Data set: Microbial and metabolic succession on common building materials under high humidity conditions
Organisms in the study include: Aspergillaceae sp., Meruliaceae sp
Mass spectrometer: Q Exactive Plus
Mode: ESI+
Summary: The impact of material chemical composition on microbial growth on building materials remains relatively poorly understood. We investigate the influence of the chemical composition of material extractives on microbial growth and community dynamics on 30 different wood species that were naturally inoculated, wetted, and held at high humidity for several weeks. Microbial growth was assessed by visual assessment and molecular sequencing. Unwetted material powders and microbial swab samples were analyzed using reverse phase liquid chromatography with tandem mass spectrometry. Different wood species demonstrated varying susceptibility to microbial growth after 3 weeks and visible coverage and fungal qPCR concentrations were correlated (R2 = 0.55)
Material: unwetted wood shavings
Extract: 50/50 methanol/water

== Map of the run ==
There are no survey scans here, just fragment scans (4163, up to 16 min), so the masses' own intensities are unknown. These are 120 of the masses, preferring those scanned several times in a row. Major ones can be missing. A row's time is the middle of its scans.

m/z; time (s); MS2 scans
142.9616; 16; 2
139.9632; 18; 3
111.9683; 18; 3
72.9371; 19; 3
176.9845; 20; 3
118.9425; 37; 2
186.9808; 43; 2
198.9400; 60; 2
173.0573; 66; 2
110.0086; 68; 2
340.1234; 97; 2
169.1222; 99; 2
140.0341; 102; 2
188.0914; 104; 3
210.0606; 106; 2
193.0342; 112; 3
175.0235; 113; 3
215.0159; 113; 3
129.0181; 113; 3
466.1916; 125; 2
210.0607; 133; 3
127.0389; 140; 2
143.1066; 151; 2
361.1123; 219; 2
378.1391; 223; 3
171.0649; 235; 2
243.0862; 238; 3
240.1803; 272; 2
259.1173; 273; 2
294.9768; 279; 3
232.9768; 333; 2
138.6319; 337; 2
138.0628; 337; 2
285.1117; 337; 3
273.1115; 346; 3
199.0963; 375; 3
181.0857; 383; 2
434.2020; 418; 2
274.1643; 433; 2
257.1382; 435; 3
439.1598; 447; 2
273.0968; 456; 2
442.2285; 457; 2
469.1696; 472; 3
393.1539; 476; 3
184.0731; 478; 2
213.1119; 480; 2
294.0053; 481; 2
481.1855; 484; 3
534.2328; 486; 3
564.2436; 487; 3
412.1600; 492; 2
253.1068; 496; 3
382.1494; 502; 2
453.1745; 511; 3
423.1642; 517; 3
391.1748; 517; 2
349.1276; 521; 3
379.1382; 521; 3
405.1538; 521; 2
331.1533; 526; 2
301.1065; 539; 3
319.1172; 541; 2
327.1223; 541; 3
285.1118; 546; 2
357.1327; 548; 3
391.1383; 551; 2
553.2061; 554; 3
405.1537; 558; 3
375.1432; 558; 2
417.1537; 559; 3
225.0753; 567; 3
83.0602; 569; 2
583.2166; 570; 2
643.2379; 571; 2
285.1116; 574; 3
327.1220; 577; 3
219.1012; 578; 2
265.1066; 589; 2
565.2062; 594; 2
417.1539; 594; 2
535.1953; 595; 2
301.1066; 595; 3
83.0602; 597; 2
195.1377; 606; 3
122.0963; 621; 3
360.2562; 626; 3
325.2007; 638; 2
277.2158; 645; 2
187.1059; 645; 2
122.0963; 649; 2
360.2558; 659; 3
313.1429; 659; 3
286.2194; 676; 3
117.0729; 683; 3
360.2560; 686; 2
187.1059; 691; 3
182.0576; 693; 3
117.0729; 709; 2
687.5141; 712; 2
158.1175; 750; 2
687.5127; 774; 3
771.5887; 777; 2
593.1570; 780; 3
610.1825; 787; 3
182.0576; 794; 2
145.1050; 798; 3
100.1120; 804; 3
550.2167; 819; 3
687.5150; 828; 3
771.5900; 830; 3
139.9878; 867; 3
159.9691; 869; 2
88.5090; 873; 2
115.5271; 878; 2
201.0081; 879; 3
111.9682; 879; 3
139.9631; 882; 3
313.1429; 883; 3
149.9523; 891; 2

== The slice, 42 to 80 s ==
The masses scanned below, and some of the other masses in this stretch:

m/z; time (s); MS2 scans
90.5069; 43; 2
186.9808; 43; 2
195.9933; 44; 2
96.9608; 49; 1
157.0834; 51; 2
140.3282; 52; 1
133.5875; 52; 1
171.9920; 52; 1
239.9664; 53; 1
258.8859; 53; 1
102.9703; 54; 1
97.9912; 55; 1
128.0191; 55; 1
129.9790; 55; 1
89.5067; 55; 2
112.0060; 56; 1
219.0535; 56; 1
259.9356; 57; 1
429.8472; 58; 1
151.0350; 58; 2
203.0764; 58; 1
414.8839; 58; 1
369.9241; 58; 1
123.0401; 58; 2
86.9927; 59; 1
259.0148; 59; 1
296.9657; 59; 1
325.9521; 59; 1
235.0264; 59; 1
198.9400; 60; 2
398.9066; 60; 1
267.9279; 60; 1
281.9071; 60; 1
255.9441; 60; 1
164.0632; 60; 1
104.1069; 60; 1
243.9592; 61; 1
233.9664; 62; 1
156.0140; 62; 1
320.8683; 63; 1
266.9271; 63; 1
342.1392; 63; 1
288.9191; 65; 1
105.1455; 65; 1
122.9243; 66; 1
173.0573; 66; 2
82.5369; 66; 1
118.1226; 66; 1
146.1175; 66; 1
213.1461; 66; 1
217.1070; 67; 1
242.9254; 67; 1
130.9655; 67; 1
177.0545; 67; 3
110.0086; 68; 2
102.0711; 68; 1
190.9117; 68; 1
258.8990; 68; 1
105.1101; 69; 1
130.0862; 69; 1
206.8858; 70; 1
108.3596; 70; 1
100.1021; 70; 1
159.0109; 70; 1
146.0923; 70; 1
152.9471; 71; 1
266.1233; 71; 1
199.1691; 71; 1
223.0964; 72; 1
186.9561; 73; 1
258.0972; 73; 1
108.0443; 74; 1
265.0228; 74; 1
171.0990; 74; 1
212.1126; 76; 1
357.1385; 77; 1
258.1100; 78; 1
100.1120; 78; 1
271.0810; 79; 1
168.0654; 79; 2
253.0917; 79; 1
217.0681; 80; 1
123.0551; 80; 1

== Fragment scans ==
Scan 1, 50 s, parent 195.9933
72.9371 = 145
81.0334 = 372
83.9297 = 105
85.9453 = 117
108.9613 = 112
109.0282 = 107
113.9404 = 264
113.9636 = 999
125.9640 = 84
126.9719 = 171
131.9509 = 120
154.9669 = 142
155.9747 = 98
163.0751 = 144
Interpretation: Likely inorganic or metal-containing ion.

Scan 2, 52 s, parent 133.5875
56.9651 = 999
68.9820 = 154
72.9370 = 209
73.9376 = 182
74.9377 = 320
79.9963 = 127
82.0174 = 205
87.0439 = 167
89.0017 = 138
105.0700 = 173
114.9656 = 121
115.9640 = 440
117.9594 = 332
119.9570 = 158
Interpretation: Not annotated.

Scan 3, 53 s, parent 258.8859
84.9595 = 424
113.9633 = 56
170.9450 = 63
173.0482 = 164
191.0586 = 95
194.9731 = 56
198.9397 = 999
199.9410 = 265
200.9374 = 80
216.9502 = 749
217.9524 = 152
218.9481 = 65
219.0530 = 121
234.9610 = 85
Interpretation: Likely inorganic or metal-containing ion.

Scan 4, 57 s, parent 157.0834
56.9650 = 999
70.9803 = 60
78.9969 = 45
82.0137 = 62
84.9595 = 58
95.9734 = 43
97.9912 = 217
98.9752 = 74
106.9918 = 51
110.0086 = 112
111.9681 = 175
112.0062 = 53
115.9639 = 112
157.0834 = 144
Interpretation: Ion formula C6H14NaO3+; adduct and structure open. This ion alone may not settle the call. Some main peaks are unassigned, so the spectrum may be mixed.

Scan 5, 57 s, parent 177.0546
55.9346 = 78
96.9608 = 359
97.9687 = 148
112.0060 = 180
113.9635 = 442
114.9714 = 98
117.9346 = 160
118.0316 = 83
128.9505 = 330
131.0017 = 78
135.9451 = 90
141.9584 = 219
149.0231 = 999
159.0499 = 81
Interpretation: Tentatively Monoethyl phthalate, CCOC(=O)c1ccccc1C(=O)O (C10H10O4, [M+H-H2O]+). Some main peaks are unassigned, so the spectrum may be mixed.

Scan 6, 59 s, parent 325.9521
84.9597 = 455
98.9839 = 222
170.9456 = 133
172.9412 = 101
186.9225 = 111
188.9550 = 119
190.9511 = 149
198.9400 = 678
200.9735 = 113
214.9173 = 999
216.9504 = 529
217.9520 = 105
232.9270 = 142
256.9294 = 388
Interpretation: Likely inorganic or metal-containing ion.

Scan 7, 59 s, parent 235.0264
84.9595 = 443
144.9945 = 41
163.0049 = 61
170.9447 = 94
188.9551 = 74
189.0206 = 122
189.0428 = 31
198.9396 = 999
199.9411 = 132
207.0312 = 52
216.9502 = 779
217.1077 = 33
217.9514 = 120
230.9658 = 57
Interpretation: Reads as iron adduct ion (FeC7H15O5+). This scan alone may not settle the call.

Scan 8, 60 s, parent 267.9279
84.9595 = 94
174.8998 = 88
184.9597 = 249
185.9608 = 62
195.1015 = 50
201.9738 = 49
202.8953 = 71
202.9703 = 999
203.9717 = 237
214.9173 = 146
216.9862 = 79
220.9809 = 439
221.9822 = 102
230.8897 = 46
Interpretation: Likely inorganic or metal-containing ion.

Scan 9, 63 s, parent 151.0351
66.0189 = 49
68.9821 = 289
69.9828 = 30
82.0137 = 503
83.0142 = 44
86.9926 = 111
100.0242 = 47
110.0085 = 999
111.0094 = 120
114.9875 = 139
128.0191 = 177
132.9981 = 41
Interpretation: Tentative formulas, best first: C3H7N2O5+ 0.23.

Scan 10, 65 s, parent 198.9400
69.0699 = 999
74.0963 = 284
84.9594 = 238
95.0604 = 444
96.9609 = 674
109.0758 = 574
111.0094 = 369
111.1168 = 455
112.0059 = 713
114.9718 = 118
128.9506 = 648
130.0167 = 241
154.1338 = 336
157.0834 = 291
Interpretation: Unknown.

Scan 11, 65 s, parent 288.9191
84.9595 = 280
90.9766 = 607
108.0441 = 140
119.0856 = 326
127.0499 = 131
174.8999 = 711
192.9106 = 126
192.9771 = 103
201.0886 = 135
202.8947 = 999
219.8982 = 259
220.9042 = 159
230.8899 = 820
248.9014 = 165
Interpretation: Likely inorganic or metal-containing ion.

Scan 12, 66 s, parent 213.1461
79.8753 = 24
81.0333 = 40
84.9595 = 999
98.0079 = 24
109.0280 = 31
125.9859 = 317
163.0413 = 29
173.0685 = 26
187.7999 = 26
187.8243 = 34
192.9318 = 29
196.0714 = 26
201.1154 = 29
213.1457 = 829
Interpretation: Likely inorganic or metal-containing ion. This scan alone may not settle the call.

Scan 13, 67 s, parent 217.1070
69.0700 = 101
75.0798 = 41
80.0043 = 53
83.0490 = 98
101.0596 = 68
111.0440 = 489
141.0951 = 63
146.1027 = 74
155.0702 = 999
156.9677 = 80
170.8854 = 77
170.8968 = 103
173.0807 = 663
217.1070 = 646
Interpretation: [M+H]+ of C10H16O5; a weak lead is Lactone G (AA-DEG), O=C1CCCCC(=O)OCCOCCO1 or something close to it.
Peak assignments: m/z 69.0700 C5H9+; m/z 75.0798 C4H11O+; m/z 83.0490 C5H7O+; m/z 101.0596 C5H9O2+; m/z 111.0440 C6H7O2+; m/z 155.0702 C8H11O3+ loss of C2H6O2; m/z 173.0807 C8H13O4+ loss of C2H4O; m/z 217.1070 precursor
Possible structures (probability): Lactone G (AA-DEG), O=C1CCCCC(=O)OCCOCCO1 as [M+H]+ (0.33); bis(2-hydroxyethyl) hexanedioate, O=C(CCCCC(=O)OCCO)OCCO as [M+H-H2O]+ (0.07); 6-[2-(2-hydroxyethoxy)ethoxy]-6-oxohexanoic acid, O=C(O)CCCCC(=O)OCCOCCO as [M+H-H2O]+ (0.06); other (0.54)

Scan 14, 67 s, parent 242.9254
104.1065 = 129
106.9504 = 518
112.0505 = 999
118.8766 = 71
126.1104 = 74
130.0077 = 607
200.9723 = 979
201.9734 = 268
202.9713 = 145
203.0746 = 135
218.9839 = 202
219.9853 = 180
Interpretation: Likely inorganic or metal-containing ion. This scan alone may not settle the call.

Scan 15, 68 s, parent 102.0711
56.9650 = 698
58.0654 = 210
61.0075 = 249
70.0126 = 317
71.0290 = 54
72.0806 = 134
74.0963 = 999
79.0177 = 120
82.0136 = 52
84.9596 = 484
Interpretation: No confident match or formula.

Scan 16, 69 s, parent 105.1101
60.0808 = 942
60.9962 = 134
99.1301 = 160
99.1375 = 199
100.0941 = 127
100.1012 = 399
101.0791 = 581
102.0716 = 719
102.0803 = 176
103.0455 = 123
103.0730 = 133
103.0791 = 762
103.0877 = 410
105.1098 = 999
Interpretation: Ion formula probably C5H14NO+. What was isolated is the M+1 isotope of that ion.

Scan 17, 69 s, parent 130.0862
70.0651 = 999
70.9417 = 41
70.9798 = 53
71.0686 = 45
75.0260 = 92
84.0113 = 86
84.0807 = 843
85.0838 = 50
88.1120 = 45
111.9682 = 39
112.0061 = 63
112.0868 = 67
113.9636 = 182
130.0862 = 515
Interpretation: Ion C6H12NO2+, likely [M+H]+ of C6H11NO2; structure open. This scan alone may not settle the call.
Peak assignments: m/z 70.0651 C4H8N+ loss of C2H4O2; m/z 84.0807 C5H10N+ loss of CH2O2; m/z 130.0862 precursor

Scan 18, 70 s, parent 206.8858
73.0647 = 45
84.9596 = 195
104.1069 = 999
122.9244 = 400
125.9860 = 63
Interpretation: Likely inorganic or metal-containing ion. This scan alone may not settle the call.

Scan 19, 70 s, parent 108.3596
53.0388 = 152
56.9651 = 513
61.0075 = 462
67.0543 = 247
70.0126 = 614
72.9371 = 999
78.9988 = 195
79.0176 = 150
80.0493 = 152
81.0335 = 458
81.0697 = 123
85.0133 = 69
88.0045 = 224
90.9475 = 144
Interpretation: No confident match or formula.

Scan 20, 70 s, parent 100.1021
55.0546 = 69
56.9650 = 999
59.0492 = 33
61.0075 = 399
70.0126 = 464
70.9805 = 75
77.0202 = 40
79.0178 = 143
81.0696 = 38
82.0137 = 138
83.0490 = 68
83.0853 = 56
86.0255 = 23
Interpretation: No annotation.

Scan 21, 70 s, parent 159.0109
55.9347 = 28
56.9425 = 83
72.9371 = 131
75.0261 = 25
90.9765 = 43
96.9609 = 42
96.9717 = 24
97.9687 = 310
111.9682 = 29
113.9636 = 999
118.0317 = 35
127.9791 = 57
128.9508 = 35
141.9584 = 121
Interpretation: Likely inorganic or metal-containing ion.

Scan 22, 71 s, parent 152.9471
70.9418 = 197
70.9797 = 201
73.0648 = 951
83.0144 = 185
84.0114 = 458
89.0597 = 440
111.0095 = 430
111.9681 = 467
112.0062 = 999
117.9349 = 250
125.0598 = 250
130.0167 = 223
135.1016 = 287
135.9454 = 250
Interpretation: Unknown.

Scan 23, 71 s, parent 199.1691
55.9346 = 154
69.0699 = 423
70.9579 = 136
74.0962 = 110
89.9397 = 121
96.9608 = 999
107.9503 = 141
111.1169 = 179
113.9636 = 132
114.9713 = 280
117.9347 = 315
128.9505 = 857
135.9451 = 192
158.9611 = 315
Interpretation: Ion formula probably C12H23O2+. Some main peaks are unassigned, so the spectrum may be mixed.

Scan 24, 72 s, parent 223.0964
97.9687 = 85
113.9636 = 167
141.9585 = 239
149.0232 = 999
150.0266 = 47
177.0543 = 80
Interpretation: Likely Diethyl phthalate, CCOC(=O)c1ccccc1C(=O)OCC or a close isomer (C12H14O4, [M+H]+). Likely class: Benzene and substituted derivatives.
Peak assignments: m/z 149.0232 C8H5O3+ loss of C4H10O; m/z 177.0543 C10H9O3+ loss of C2H6O
Possible structures for C12H14O4 [M+H]+ (probability): Diethyl phthalate, CCOC(=O)c1ccccc1C(=O)OCC (0.48); other (0.52)

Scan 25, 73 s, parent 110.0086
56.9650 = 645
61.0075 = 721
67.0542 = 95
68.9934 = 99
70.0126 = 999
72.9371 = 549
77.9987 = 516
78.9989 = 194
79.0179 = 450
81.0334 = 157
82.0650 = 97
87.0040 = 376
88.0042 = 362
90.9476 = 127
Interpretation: No confident match or formula.

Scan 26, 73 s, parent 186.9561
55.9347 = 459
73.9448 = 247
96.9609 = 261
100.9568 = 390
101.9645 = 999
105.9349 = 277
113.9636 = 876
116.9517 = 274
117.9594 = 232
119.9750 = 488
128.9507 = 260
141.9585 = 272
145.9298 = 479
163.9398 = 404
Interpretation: Likely inorganic or metal-containing ion.

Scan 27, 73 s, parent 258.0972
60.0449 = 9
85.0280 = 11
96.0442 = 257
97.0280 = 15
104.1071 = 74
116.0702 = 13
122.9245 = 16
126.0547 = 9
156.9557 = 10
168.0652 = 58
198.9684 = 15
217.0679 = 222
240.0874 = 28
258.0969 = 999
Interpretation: Ion formula probably C11H16NO6+.
Peak assignments: m/z 85.0280 C4H5O2+; m/z 96.0442 C5H6NO+; m/z 97.0280 C5H5O2+; m/z 116.0702 C5H10NO2+; m/z 168.0652 C8H10NO3+ loss of C3H6O3; m/z 240.0874 C11H14NO5+ loss of H2O; m/z 258.0969 precursor

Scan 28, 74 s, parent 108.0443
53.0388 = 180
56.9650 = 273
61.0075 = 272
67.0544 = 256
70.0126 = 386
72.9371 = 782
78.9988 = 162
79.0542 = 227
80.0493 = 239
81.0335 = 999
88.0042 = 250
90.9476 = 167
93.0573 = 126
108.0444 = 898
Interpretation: Ion C6H6NO+, likely [M+H]+ of C6H5NO; structure open.

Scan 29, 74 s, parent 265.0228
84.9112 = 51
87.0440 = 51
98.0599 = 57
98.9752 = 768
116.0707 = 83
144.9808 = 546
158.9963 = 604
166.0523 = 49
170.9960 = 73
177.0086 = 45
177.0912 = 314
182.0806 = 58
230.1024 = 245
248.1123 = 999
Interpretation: Reads as calcium adduct ion (CaC7H13O8+).

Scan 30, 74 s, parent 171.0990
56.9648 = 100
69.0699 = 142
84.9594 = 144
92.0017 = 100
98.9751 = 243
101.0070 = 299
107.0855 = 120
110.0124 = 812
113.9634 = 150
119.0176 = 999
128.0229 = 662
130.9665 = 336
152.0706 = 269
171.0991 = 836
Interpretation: Ion formula probably C7H16NaO3+. This ion alone may not settle the call. Some main peaks are unassigned, so the spectrum may be mixed.

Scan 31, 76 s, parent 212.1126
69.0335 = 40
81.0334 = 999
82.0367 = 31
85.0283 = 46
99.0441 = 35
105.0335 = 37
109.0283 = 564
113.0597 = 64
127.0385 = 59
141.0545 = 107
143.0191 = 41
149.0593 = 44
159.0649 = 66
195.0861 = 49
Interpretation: [M+NH4]+ of C7H14O6; a weak lead is Quebrachitol, COC1C(O)C(O)C(O)C(O)C1O or something close to it. Likely class: Organooxygen compounds.
Peak assignments: m/z 69.0335 C4H5O+; m/z 81.0334 C5H5O+; m/z 85.0283 C4H5O2+; m/z 109.0283 C6H5O2+; m/z 113.0597 C6H9O2+; m/z 127.0385 C6H7O3+; m/z 141.0545 C7H9O3+; m/z 159.0649 C7H11O4+ loss of 2 H2O + NH3; m/z 195.0861 C7H15O6+ loss of NH3
Possible structures for C7H14O6 [M+NH4]+ (probability): Quebrachitol, COC1C(O)C(O)C(O)C(O)C1O (0.39); other (0.61)

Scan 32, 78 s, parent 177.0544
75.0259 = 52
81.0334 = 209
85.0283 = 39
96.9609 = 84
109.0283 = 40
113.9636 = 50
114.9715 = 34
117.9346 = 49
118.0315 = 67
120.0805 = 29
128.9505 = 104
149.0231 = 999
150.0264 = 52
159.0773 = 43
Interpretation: Likely Monoethyl phthalate, CCOC(=O)c1ccccc1C(=O)O or a close isomer (C10H10O4, [M+H-H2O]+).
Peak assignments: m/z 81.0334 C5H5O+ loss of C5H4O2; m/z 109.0283 C6H5O2+ loss of C4H4O; m/z 149.0231 C8H5O3+ loss of C2H4
Possible structures for C10H10O4 [M+H-H2O]+ (probability): Monoethyl phthalate, CCOC(=O)c1ccccc1C(=O)O (0.50); other (0.50)

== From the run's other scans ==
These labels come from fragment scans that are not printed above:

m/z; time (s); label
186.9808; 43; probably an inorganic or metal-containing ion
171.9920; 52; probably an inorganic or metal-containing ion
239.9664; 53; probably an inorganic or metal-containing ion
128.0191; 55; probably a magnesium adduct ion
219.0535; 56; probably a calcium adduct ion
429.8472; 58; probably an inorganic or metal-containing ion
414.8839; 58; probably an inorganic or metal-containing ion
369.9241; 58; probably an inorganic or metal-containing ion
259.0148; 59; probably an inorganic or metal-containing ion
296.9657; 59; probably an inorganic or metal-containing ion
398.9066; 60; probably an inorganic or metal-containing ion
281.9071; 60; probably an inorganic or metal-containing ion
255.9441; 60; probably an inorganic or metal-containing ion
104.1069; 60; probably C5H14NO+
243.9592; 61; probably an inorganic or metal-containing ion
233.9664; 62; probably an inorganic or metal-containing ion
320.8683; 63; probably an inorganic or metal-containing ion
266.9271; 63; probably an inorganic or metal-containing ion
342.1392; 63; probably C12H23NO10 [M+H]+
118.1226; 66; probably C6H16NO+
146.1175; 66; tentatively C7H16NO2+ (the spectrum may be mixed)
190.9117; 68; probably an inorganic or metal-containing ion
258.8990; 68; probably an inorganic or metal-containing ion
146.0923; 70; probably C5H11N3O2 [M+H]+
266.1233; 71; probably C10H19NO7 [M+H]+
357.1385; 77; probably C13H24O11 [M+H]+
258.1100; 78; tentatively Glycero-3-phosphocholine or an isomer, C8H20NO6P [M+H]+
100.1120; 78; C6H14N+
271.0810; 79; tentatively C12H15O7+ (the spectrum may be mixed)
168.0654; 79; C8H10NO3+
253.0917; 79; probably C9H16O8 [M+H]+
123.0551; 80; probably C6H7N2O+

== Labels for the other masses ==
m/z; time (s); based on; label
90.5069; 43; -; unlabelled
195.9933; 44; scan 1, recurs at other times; probably an inorganic or metal-containing ion (perhaps background, or a peak's tail)
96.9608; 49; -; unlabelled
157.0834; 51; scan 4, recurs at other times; probably C6H14NaO3+ (the spectrum may be mixed) (perhaps background, or a peak's tail)
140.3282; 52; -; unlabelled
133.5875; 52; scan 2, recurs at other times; unlabelled (perhaps background, or a peak's tail)
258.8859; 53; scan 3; probably an inorganic or metal-containing ion
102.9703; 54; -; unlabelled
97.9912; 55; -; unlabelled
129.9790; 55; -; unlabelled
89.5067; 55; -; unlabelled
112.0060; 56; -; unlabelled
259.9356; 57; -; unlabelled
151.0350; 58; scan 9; unlabelled
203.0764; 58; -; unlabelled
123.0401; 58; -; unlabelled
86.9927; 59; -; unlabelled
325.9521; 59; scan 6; probably an inorganic or metal-containing ion
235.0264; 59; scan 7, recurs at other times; probably an iron adduct ion (perhaps background, or a peak's tail)
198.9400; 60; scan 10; unlabelled
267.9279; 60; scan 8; probably an inorganic or metal-containing ion
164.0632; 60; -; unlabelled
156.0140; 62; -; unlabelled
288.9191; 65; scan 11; probably an inorganic or metal-containing ion
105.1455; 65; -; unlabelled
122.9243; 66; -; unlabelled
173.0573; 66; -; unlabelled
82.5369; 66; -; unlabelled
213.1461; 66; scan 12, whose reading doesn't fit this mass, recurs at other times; unlabelled (perhaps background, or a peak's tail)
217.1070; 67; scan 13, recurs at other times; tentatively Lactone G (AA-DEG) or an isomer, C10H16O5 [M+H]+, usually a lab contaminant (perhaps background, or a peak's tail)
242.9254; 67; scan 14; probably an inorganic or metal-containing ion
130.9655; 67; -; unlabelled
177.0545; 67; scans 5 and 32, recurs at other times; likely Monoethyl phthalate or an isomer, C10H10O4 [M+H-H2O]+, usually a lab contaminant (perhaps background, or a peak's tail)
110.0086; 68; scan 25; unlabelled
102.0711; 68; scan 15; unlabelled
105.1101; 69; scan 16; perhaps an isotope peak of C5H14NO+
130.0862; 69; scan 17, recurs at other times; probably C6H11NO2 [M+H]+ (perhaps background, or a peak's tail)
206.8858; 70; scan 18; probably an inorganic or metal-containing ion
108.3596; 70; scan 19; unlabelled
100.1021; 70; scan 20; unlabelled
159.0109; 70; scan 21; probably an inorganic or metal-containing ion
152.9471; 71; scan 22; unlabelled
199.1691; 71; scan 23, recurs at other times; tentatively C12H23O2+ (the spectrum may be mixed) (perhaps background, or a peak's tail)
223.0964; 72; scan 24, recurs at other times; likely Diethyl phthalate or an isomer, C12H14O4 [M+H]+, usually a lab contaminant (perhaps background, or a peak's tail)
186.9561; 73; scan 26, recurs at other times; probably an inorganic or metal-containing ion (perhaps background, or a peak's tail)
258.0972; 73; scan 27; tentatively C11H16NO6+
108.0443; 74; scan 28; probably C6H5NO [M+H]+
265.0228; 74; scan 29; probably a calcium adduct ion
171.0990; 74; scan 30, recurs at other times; tentatively C7H16NaO3+ (the spectrum may be mixed) (perhaps background, or a peak's tail)
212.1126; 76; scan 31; tentatively Quebrachitol or an isomer, C7H14O6 [M+NH4]+
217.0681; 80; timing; probably [M+Na]+ of the molecule that gives 212.1126 (tentatively Quebrachitol or an isomer)

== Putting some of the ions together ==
- At 76 s, 2 masses probably come from one molecule, tentatively Quebrachitol or an isomer (C7H14O6): 212.1126 [M+NH4]+ and 217.0681 [M+Na]+.